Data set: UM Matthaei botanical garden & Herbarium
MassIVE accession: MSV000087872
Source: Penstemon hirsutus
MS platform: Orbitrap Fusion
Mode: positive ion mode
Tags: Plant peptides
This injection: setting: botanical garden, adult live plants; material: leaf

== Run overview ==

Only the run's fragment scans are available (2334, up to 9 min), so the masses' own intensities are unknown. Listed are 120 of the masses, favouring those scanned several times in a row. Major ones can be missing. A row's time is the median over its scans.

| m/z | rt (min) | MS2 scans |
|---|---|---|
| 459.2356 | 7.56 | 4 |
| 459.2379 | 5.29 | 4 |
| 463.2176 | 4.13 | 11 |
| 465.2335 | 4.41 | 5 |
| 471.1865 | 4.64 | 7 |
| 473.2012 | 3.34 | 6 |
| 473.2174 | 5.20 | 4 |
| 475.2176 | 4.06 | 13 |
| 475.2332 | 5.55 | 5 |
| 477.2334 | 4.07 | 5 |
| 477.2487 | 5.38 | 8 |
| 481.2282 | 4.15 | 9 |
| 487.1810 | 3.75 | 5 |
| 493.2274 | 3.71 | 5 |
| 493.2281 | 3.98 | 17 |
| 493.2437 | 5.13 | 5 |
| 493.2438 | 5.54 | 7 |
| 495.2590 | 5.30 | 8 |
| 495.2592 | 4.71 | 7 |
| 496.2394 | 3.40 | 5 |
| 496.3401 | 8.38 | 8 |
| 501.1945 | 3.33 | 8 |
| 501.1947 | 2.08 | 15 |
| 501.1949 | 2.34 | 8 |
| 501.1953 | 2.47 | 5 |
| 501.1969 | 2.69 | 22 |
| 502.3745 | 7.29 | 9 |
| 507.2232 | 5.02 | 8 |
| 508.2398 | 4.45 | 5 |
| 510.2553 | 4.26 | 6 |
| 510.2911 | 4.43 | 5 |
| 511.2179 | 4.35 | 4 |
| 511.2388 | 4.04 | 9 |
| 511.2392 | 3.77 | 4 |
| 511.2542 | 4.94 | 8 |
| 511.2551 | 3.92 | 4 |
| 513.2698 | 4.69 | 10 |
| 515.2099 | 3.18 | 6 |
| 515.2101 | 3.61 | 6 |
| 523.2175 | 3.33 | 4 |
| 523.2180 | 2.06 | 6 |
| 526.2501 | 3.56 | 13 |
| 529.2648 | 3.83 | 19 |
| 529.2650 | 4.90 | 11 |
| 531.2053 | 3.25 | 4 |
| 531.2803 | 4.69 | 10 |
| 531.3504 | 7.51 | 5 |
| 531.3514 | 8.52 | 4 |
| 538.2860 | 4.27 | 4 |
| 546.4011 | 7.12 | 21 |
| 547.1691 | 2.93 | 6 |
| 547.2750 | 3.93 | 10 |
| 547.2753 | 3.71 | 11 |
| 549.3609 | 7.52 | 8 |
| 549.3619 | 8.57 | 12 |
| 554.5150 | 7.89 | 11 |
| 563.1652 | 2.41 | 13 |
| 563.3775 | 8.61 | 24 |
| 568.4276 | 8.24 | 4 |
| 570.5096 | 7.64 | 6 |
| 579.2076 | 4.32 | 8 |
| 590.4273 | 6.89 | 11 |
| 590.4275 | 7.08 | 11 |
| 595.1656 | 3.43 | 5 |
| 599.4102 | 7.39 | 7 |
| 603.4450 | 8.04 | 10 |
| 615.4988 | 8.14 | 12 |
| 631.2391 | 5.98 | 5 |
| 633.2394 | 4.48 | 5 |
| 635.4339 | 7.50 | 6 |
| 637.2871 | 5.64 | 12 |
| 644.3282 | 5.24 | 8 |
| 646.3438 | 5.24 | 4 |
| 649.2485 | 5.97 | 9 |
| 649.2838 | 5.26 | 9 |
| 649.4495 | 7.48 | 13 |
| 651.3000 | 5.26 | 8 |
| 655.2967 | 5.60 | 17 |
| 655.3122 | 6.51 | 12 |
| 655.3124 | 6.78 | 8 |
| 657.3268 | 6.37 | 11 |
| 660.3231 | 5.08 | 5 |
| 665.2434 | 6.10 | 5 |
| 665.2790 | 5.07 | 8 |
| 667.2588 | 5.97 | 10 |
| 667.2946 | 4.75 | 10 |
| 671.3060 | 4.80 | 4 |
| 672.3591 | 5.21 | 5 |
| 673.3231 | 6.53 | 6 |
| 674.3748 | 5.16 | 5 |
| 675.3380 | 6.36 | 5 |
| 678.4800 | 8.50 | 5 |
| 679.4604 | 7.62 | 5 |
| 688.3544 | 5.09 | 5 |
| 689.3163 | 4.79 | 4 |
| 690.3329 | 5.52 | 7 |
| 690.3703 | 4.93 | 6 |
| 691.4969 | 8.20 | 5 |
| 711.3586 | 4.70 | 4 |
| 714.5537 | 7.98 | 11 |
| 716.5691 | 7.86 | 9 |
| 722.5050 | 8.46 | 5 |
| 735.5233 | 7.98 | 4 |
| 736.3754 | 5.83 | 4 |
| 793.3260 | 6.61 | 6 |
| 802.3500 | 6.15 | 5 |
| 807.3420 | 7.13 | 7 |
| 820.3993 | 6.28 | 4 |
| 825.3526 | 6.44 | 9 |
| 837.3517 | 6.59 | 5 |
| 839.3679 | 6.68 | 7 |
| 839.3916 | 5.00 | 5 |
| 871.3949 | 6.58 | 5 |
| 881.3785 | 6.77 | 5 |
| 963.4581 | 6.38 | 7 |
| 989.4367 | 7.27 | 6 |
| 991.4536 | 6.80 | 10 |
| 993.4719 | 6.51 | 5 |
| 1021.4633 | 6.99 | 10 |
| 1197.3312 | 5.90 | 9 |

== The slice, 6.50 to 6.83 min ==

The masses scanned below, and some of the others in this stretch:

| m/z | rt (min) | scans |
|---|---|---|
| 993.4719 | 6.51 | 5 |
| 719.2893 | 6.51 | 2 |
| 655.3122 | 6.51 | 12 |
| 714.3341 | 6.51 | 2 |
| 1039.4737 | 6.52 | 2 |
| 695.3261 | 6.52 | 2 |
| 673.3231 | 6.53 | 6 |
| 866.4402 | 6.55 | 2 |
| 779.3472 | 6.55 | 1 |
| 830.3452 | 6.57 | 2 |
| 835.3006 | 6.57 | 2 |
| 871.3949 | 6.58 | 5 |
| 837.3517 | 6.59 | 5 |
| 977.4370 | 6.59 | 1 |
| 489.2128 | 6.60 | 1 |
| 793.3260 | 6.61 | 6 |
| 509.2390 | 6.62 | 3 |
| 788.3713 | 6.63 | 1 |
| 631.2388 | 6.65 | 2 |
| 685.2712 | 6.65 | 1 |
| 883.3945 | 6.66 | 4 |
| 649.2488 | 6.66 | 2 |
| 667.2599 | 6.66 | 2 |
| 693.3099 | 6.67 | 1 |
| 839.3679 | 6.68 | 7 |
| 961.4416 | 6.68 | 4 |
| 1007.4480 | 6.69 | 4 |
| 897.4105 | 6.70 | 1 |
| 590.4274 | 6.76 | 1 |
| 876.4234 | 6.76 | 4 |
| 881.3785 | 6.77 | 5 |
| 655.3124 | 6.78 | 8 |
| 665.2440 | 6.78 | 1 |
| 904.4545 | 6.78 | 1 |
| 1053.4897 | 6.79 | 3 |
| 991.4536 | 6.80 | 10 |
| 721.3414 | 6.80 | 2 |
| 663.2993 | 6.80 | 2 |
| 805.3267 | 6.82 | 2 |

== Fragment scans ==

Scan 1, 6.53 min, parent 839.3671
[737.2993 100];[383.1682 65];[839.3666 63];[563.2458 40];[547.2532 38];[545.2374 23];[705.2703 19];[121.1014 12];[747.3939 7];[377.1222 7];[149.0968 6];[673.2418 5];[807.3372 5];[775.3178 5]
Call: Ion formula probably C39H60NaO18+. (p = 0.63).
Assigned peaks:
- m/z 839.3666 C39H60NaO18+ (precursor)
- m/z 705.2703 C33H46NaO15+
- m/z 563.2458 C27H40NaO11+
- m/z 383.1682 C17H28NaO8+

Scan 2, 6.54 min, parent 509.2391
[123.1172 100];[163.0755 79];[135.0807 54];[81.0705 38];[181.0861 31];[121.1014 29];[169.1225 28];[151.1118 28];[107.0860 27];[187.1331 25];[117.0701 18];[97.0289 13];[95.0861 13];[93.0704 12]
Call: C26H37O10+; most likely C26H36O10 as [M+H]+. No structure assigned. (p = 0.86).
Assigned peaks:
- m/z 187.1331 C10H19O3+
- m/z 181.0861 C10H13O3+
- m/z 169.1225 C10H17O2+
- m/z 151.1118 C10H15O+
- m/z 123.1172 C9H15+
- m/z 117.0701 C9H9+
- m/z 107.0860 C8H11+
- m/z 97.0289 C5H5O2+
- m/z 95.0861 C7H11+
- m/z 93.0704 C7H9+
- m/z 81.0705 C6H9+

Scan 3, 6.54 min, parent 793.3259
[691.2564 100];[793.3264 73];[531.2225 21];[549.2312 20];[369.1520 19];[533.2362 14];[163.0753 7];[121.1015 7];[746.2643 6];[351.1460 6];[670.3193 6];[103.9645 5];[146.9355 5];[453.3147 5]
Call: C37H54NaO17+; most likely C37H54O17 as [M+Na]+. No structure assigned. (p = 0.96).
Assigned peaks:
- m/z 793.3264 C37H54NaO17+ (precursor)
- m/z 691.2564 C32H44NaO15+
- m/z 453.3147 C31H42NaO+
- m/z 369.1520 C16H26NaO8+
- m/z 351.1460 C18H23O7+

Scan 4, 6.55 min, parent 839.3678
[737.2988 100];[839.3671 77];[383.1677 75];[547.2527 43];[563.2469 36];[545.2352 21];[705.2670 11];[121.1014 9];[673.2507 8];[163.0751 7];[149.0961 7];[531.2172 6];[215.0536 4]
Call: Ion formula probably C39H60NaO18+. (p = 0.63).
Assigned peaks:
- m/z 839.3671 C39H60NaO18+ (precursor)
- m/z 545.2352 C27H38NaO10+
- m/z 383.1677 C17H28NaO8+
- m/z 215.0536 C7H12NaO6+

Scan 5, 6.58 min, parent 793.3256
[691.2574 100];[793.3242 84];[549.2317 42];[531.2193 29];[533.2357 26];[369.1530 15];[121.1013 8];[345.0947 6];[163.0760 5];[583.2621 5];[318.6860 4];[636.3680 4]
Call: C37H54NaO17+; most likely C37H54O17 as [M+Na]+. No structure assigned. (p = 0.98).
Assigned peaks:
- m/z 793.3242 C37H54NaO17+ (precursor)
- m/z 583.2621 C25H43O15+
- m/z 533.2357 C26H38NaO10+
- m/z 531.2193 C26H36NaO10+
- m/z 345.0947 C16H18NaO7+

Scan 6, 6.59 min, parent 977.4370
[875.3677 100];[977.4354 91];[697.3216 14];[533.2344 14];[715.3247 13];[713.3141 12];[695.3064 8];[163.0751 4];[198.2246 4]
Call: Ion formula probably C47H70NaO20+. (p = 0.64).
Assigned peaks:
- m/z 977.4354 C47H70NaO20+ (precursor)
- m/z 695.3064 C36H48NaO12+

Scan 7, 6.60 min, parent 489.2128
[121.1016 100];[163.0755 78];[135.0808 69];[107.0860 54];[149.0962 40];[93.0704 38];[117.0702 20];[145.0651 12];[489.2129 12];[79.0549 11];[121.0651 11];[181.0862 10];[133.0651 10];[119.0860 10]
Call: Ion formula probably C26H33O9+. (p = 0.89).
Assigned peaks:
- m/z 489.2129 C26H33O9+ (precursor)
- m/z 181.0862 C10H13O3+
- m/z 145.0651 C10H9O+
- m/z 133.0651 C9H9O+
- m/z 121.0651 C8H9O+
- m/z 119.0860 C9H11+
- m/z 117.0702 C9H9+
- m/z 107.0860 C8H11+
- m/z 93.0704 C7H9+
- m/z 79.0549 C6H7+

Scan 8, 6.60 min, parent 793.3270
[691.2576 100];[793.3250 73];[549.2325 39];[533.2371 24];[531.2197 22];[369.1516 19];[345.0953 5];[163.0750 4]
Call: C37H54NaO17+; most likely C37H54O17 as [M+Na]+. No structure assigned. (p = 0.98).
Assigned peaks:
- m/z 793.3250 C37H54NaO17+ (precursor)
- m/z 531.2197 C26H36NaO10+
- m/z 369.1516 C16H26NaO8+
- m/z 345.0953 C16H18NaO7+

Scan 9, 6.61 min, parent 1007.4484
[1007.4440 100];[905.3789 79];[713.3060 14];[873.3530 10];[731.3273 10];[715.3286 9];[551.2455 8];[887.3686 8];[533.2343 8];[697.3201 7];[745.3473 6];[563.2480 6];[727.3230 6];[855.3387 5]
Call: C48H72NaO21+; most likely C48H72O21 as [M+Na]+. No structure assigned. (p = 0.73).
Assigned peaks:
- m/z 1007.4440 C48H72NaO21+ (precursor)
- m/z 873.3530 C42H58NaO18+
- m/z 727.3230 C28H55O21+
- m/z 715.3286 C36H52NaO13+
- m/z 713.3060 C27H53O21+

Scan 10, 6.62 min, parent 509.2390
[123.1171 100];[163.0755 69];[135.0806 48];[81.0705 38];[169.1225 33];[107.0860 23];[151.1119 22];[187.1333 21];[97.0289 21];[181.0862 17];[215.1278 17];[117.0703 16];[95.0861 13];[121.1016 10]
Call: C26H37O10+; most likely C26H36O10 as [M+H]+. No structure assigned. (p = 0.86).
Assigned peaks:
- m/z 215.1278 C11H19O4+
- m/z 187.1333 C10H19O3+
- m/z 181.0862 C10H13O3+
- m/z 169.1225 C10H17O2+
- m/z 151.1119 C10H15O+
- m/z 123.1171 C9H15+
- m/z 117.0703 C9H9+
- m/z 107.0860 C8H11+
- m/z 97.0289 C5H5O2+
- m/z 95.0861 C7H11+
- m/z 81.0705 C6H9+

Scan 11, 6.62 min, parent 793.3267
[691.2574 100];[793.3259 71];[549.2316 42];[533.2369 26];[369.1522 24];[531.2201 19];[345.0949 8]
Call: C37H54NaO17+; most likely C37H54O17 as [M+Na]+. No structure assigned. (p = 0.98).
Assigned peaks:
- m/z 793.3259 C37H54NaO17+ (precursor)
- m/z 531.2201 C26H36NaO10+
- m/z 369.1522 C16H26NaO8+
- m/z 345.0949 C16H18NaO7+

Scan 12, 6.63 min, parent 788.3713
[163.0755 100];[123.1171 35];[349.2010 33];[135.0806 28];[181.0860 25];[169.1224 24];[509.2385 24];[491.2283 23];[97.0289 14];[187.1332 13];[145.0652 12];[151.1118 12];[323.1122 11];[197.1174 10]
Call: Appears at about the same time as scan 3, and the two masses fit one molecule, C37H54O17, as [M+Na]+ there and [M+NH4]+ here. So this ion is probably C37H58NO17+.
Assigned peaks:
- m/z 509.2385 C26H37O10+
- m/z 491.2283 C26H35O9+
- m/z 349.2010 C20H29O5+
- m/z 323.1122 C16H19O7+
- m/z 197.1174 C11H17O3+
- m/z 187.1332 C10H19O3+
- m/z 181.0860 C10H13O3+
- m/z 169.1224 C10H17O2+
- m/z 151.1118 C10H15O+
- m/z 145.0652 C10H9O+
- m/z 123.1171 C9H15+
- m/z 97.0289 C5H5O2+

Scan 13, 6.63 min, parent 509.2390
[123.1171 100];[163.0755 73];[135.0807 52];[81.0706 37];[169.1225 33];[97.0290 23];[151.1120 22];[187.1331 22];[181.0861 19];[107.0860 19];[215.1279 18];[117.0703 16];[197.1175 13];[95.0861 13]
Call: C26H37O10+; most likely C26H36O10 as [M+H]+. No structure assigned. (p = 0.86).
Assigned peaks:
- m/z 215.1279 C11H19O4+
- m/z 197.1175 C11H17O3+
- m/z 187.1331 C10H19O3+
- m/z 181.0861 C10H13O3+
- m/z 169.1225 C10H17O2+
- m/z 151.1120 C10H15O+
- m/z 123.1171 C9H15+
- m/z 117.0703 C9H9+
- m/z 107.0860 C8H11+
- m/z 97.0290 C5H5O2+
- m/z 95.0861 C7H11+
- m/z 81.0706 C6H9+

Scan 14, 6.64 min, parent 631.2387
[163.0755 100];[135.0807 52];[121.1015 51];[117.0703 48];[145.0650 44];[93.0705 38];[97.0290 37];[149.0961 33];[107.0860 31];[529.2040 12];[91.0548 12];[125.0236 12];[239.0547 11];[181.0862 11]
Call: Ion formula probably C32H39O13+. (p = 0.72).
Assigned peaks:
- m/z 239.0547 C11H11O6+
- m/z 181.0862 C10H13O3+
- m/z 145.0650 C10H9O+
- m/z 125.0236 C6H5O3+
- m/z 117.0703 C9H9+
- m/z 107.0860 C8H11+
- m/z 97.0290 C5H5O2+
- m/z 93.0705 C7H9+
- m/z 91.0548 C7H7+

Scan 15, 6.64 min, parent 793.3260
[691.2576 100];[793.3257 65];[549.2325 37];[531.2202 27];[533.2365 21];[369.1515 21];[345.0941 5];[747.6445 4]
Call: C37H54NaO17+; most likely C37H54O17 as [M+Na]+. No structure assigned. (p = 0.98).
Assigned peaks:
- m/z 793.3257 C37H54NaO17+ (precursor)
- m/z 369.1515 C16H26NaO8+
- m/z 345.0941 C16H18NaO7+

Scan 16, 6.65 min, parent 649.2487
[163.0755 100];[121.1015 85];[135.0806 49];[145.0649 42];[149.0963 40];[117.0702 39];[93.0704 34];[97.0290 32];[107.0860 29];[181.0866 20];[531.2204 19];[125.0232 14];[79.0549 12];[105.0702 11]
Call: C32H41O14+; most likely C32H40O14 as [M+H]+. No structure assigned. (p = 0.70).
Assigned peaks:
- m/z 531.2204 C28H35O10+
- m/z 181.0866 C10H13O3+
- m/z 145.0649 C10H9O+
- m/z 125.0232 C6H5O3+
- m/z 117.0702 C9H9+
- m/z 107.0860 C8H11+
- m/z 105.0702 C8H9+
- m/z 97.0290 C5H5O2+
- m/z 93.0704 C7H9+
- m/z 79.0549 C6H7+

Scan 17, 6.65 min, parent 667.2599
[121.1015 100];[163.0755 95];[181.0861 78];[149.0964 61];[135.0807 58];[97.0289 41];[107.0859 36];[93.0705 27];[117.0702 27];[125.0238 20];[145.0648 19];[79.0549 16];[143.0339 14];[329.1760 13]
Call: C32H43O15+; most likely C32H42O15 as [M+H]+. No structure assigned. (p = 0.72).
Assigned peaks:
- m/z 329.1760 C20H25O4+
- m/z 181.0861 C10H13O3+
- m/z 145.0648 C10H9O+
- m/z 143.0339 C6H7O4+
- m/z 125.0238 C6H5O3+
- m/z 117.0702 C9H9+
- m/z 107.0859 C8H11+
- m/z 97.0289 C5H5O2+
- m/z 93.0705 C7H9+
- m/z 79.0549 C6H7+

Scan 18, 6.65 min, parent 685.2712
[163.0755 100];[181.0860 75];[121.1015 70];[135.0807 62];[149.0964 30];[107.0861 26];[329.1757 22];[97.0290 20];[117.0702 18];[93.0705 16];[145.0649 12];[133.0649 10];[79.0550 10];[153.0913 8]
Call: C32H45O16+; most likely C32H44O16 as [M+H]+. No structure assigned. (p = 0.70).
Assigned peaks:
- m/z 329.1757 C20H25O4+
- m/z 181.0860 C10H13O3+
- m/z 153.0913 C9H13O2+
- m/z 145.0649 C10H9O+
- m/z 133.0649 C9H9O+
- m/z 117.0702 C9H9+
- m/z 107.0861 C8H11+
- m/z 97.0290 C5H5O2+
- m/z 93.0705 C7H9+
- m/z 79.0550 C6H7+

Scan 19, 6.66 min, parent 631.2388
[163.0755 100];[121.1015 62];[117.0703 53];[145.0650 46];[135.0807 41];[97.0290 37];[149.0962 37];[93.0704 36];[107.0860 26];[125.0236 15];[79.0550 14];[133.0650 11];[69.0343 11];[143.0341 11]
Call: Comes out with scan 16, and together they fit one molecule, C32H40O14, as [M+H]+ there and [M+H-H2O]+ here. So this ion is probably C32H39O13+.
Assigned peaks:
- m/z 145.0650 C10H9O+
- m/z 143.0341 C6H7O4+
- m/z 133.0650 C9H9O+
- m/z 125.0236 C6H5O3+
- m/z 117.0703 C9H9+
- m/z 107.0860 C8H11+
- m/z 97.0290 C5H5O2+
- m/z 93.0704 C7H9+
- m/z 79.0550 C6H7+
- m/z 69.0343 C4H5O+

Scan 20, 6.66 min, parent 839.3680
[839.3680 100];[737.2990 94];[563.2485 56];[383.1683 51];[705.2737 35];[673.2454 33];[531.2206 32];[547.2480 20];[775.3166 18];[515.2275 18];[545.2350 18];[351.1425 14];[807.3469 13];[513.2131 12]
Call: Ion formula probably C39H60NaO18+. (p = 0.63).
Assigned peaks:
- m/z 839.3680 C39H60NaO18+ (precursor)
- m/z 705.2737 C33H46NaO15+
- m/z 545.2350 C27H38NaO10+
- m/z 383.1683 C17H28NaO8+

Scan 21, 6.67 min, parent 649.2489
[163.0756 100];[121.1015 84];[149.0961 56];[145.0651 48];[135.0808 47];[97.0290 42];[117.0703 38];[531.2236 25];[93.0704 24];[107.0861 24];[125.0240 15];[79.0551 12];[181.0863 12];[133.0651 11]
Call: Appears at about the same time as scan 17, and the two masses fit one molecule, C32H42O15, as [M+H]+ there and [M+H-H2O]+ here. That would make the ion C32H41O14+.
Assigned peaks:
- m/z 531.2236 C28H35O10+
- m/z 181.0863 C10H13O3+
- m/z 145.0651 C10H9O+
- m/z 133.0651 C9H9O+
- m/z 125.0240 C6H5O3+
- m/z 117.0703 C9H9+
- m/z 107.0861 C8H11+
- m/z 97.0290 C5H5O2+
- m/z 93.0704 C7H9+
- m/z 79.0551 C6H7+

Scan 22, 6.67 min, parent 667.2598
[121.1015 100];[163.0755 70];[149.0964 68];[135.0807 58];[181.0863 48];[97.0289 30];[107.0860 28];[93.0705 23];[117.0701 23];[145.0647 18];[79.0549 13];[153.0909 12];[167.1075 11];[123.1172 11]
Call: Elutes with scan 18, and together they fit one molecule, C32H44O16, as [M+H]+ there and [M+H-H2O]+ here. That would make the ion C32H43O15+.
Assigned peaks:
- m/z 181.0863 C10H13O3+
- m/z 153.0909 C9H13O2+
- m/z 145.0647 C10H9O+
- m/z 123.1172 C9H15+
- m/z 117.0701 C9H9+
- m/z 107.0860 C8H11+
- m/z 97.0289 C5H5O2+
- m/z 93.0705 C7H9+
- m/z 79.0549 C6H7+

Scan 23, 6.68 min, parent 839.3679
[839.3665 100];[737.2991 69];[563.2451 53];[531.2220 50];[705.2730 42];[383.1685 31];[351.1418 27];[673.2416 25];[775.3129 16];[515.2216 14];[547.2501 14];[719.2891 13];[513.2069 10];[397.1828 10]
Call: Ion formula probably C39H60NaO18+. (p = 0.63).
Assigned peaks:
- m/z 839.3665 C39H60NaO18+ (precursor)
- m/z 705.2730 C33H46NaO15+
- m/z 563.2451 C27H40NaO11+
- m/z 547.2501 C27H40NaO10+
- m/z 397.1828 C18H30NaO8+
- m/z 351.1418 C16H24NaO7+

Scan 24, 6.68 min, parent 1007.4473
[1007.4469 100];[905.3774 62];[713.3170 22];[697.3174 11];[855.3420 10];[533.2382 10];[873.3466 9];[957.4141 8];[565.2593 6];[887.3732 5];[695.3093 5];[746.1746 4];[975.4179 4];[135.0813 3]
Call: Ion formula probably C48H72NaO21+. (p = 0.62).
Assigned peaks:
- m/z 1007.4469 C48H72NaO21+ (precursor)
- m/z 975.4179 C47H68NaO20+ (CH4O lost)
- m/z 887.3732 C45H59O18+
- m/z 697.3174 C36H50NaO12+

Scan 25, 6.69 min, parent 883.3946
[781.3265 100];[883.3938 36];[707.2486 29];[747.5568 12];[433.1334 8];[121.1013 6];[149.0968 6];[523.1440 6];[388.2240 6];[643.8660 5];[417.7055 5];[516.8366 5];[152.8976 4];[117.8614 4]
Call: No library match. No confident formula.

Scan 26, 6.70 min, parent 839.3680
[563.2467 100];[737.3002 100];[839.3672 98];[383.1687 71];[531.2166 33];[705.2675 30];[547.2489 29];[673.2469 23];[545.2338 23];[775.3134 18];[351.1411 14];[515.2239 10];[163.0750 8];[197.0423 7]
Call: Ion formula probably C39H60NaO18+. (p = 0.63).
Assigned peaks:
- m/z 839.3672 C39H60NaO18+ (precursor)
- m/z 545.2338 C27H38NaO10+
- m/z 515.2239 C26H36NaO9+
- m/z 351.1411 C16H24NaO7+
- m/z 197.0423 C7H10NaO5+

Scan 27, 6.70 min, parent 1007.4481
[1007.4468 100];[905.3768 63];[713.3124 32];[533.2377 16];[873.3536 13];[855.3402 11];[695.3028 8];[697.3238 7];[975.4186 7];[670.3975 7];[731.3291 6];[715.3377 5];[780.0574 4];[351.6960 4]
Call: Ion formula probably C48H72NaO21+. (p = 0.62).
Assigned peaks:
- m/z 1007.4468 C48H72NaO21+ (precursor)
- m/z 975.4186 C47H68NaO20+ (CH4O lost)
- m/z 873.3536 C42H58NaO18+
- m/z 713.3124 C36H50NaO13+
- m/z 695.3028 C36H48NaO12+

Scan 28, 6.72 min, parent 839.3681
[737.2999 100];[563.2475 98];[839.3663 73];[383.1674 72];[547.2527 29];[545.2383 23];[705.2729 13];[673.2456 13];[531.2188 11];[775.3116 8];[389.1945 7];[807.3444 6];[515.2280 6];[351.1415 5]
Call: Ion formula probably C39H60NaO18+. (p = 0.63).
Assigned peaks:
- m/z 839.3663 C39H60NaO18+ (precursor)
- m/z 807.3444 C38H56NaO17+ (CH4O lost)
- m/z 705.2729 C33H46NaO15+
- m/z 531.2188 C26H36NaO10+
- m/z 383.1674 C17H28NaO8+
- m/z 351.1415 C16H24NaO7+

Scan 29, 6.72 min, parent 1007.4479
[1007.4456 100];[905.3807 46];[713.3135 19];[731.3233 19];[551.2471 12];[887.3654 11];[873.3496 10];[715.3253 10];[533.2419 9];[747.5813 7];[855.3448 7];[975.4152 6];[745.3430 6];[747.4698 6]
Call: C48H72NaO21+; most likely C48H72O21 as [M+Na]+. No structure assigned. (p = 0.72).
Assigned peaks:
- m/z 1007.4456 C48H72NaO21+ (precursor)
- m/z 887.3654 C43H60NaO18+
- m/z 873.3496 C42H58NaO18+
- m/z 731.3233 C36H52NaO14+
- m/z 715.3253 C27H55O21+
- m/z 713.3135 C36H50NaO13+

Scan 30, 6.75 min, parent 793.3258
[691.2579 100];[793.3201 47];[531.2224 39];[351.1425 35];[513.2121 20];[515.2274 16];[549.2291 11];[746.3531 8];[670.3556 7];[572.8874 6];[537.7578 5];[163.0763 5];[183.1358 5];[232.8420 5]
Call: C37H54NaO17+; most likely C37H54O17 as [M+Na]+. No structure assigned. This scan alone may not settle the call. (p = 0.74).
Assigned peaks:
- m/z 793.3201 C37H54NaO17+ (precursor)
- m/z 549.2291 C26H38NaO11+
- m/z 183.1358 C9H20NaO2+

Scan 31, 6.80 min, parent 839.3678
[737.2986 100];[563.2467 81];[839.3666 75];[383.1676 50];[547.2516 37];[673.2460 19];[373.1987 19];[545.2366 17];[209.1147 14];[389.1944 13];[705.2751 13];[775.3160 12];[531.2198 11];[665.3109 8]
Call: Ion formula probably C39H60NaO18+. (p = 0.63).
Assigned peaks:
- m/z 839.3666 C39H60NaO18+ (precursor)
- m/z 705.2751 C33H46NaO15+
- m/z 531.2198 C26H36NaO10+
- m/z 383.1676 C17H28NaO8+
- m/z 373.1987 C20H30NaO5+
- m/z 209.1147 C10H18NaO3+

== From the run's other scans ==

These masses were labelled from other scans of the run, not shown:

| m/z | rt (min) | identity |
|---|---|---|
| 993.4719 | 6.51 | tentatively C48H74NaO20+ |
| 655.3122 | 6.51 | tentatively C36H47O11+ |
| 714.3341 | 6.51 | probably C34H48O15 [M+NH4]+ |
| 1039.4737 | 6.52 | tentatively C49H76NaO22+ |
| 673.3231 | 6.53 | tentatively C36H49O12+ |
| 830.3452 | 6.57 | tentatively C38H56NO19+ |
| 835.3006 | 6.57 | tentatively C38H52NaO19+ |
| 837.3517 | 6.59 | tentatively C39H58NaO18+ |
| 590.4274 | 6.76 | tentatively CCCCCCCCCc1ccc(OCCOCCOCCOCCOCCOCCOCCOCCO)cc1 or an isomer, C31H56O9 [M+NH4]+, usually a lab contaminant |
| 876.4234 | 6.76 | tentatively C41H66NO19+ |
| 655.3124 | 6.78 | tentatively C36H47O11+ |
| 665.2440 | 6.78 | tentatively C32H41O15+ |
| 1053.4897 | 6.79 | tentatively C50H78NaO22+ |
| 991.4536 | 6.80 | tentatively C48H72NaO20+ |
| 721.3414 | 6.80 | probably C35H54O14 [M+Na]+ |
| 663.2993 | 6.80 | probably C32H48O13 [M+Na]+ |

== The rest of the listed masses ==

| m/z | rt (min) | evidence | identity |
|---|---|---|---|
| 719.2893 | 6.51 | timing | probably [M+Na]+ of the molecule that gives 714.3341 (C34H48O15) |
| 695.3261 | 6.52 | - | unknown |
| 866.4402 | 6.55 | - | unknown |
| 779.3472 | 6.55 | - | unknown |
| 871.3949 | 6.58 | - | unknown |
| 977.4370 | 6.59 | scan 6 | tentatively C47H70NaO20+ |
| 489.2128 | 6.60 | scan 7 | tentatively C26H33O9+ |
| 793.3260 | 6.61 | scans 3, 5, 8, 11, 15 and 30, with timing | probably [M+Na]+ of the molecule that gives 788.3713 (C37H54O17) |
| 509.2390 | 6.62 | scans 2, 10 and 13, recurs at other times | probably C26H36O10 [M+H]+ (perhaps background, or a peak's tail) |
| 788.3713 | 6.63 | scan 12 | probably C37H54O17 [M+NH4]+ |
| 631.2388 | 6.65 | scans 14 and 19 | tentatively C32H39O13+ |
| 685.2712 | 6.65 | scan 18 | probably C32H44O16 [M+H]+ |
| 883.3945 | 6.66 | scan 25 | unknown |
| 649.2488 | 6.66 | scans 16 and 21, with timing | probably [M+H-2H2O]+ of the molecule that gives 685.2712 (C32H44O16) |
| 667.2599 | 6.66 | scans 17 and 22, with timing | probably [M+H-H2O]+ of the molecule that gives 685.2712 (C32H44O16) |
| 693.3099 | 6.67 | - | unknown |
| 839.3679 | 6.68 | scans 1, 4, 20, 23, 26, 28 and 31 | tentatively C39H60NaO18+ |
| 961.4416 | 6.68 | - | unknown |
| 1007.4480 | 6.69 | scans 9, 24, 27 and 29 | probably C48H72O21 [M+Na]+ |
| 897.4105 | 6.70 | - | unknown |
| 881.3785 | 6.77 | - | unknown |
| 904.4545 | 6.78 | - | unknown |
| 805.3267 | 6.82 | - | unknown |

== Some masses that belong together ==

- At 6.51 min, 2 masses probably come from one molecule, C34H48O15: 714.3341 [M+NH4]+ and 719.2893 [M+Na]+.
- At 6.63 min, 2 masses probably come from one molecule, C37H54O17: 788.3713 [M+NH4]+ and 793.3260 [M+Na]+.
- At 6.65 min, 3 masses probably come from one molecule, C32H44O16: 685.2712 [M+H]+, 667.2599 [M+H-H2O]+ and 649.2488 [M+H-2H2O]+.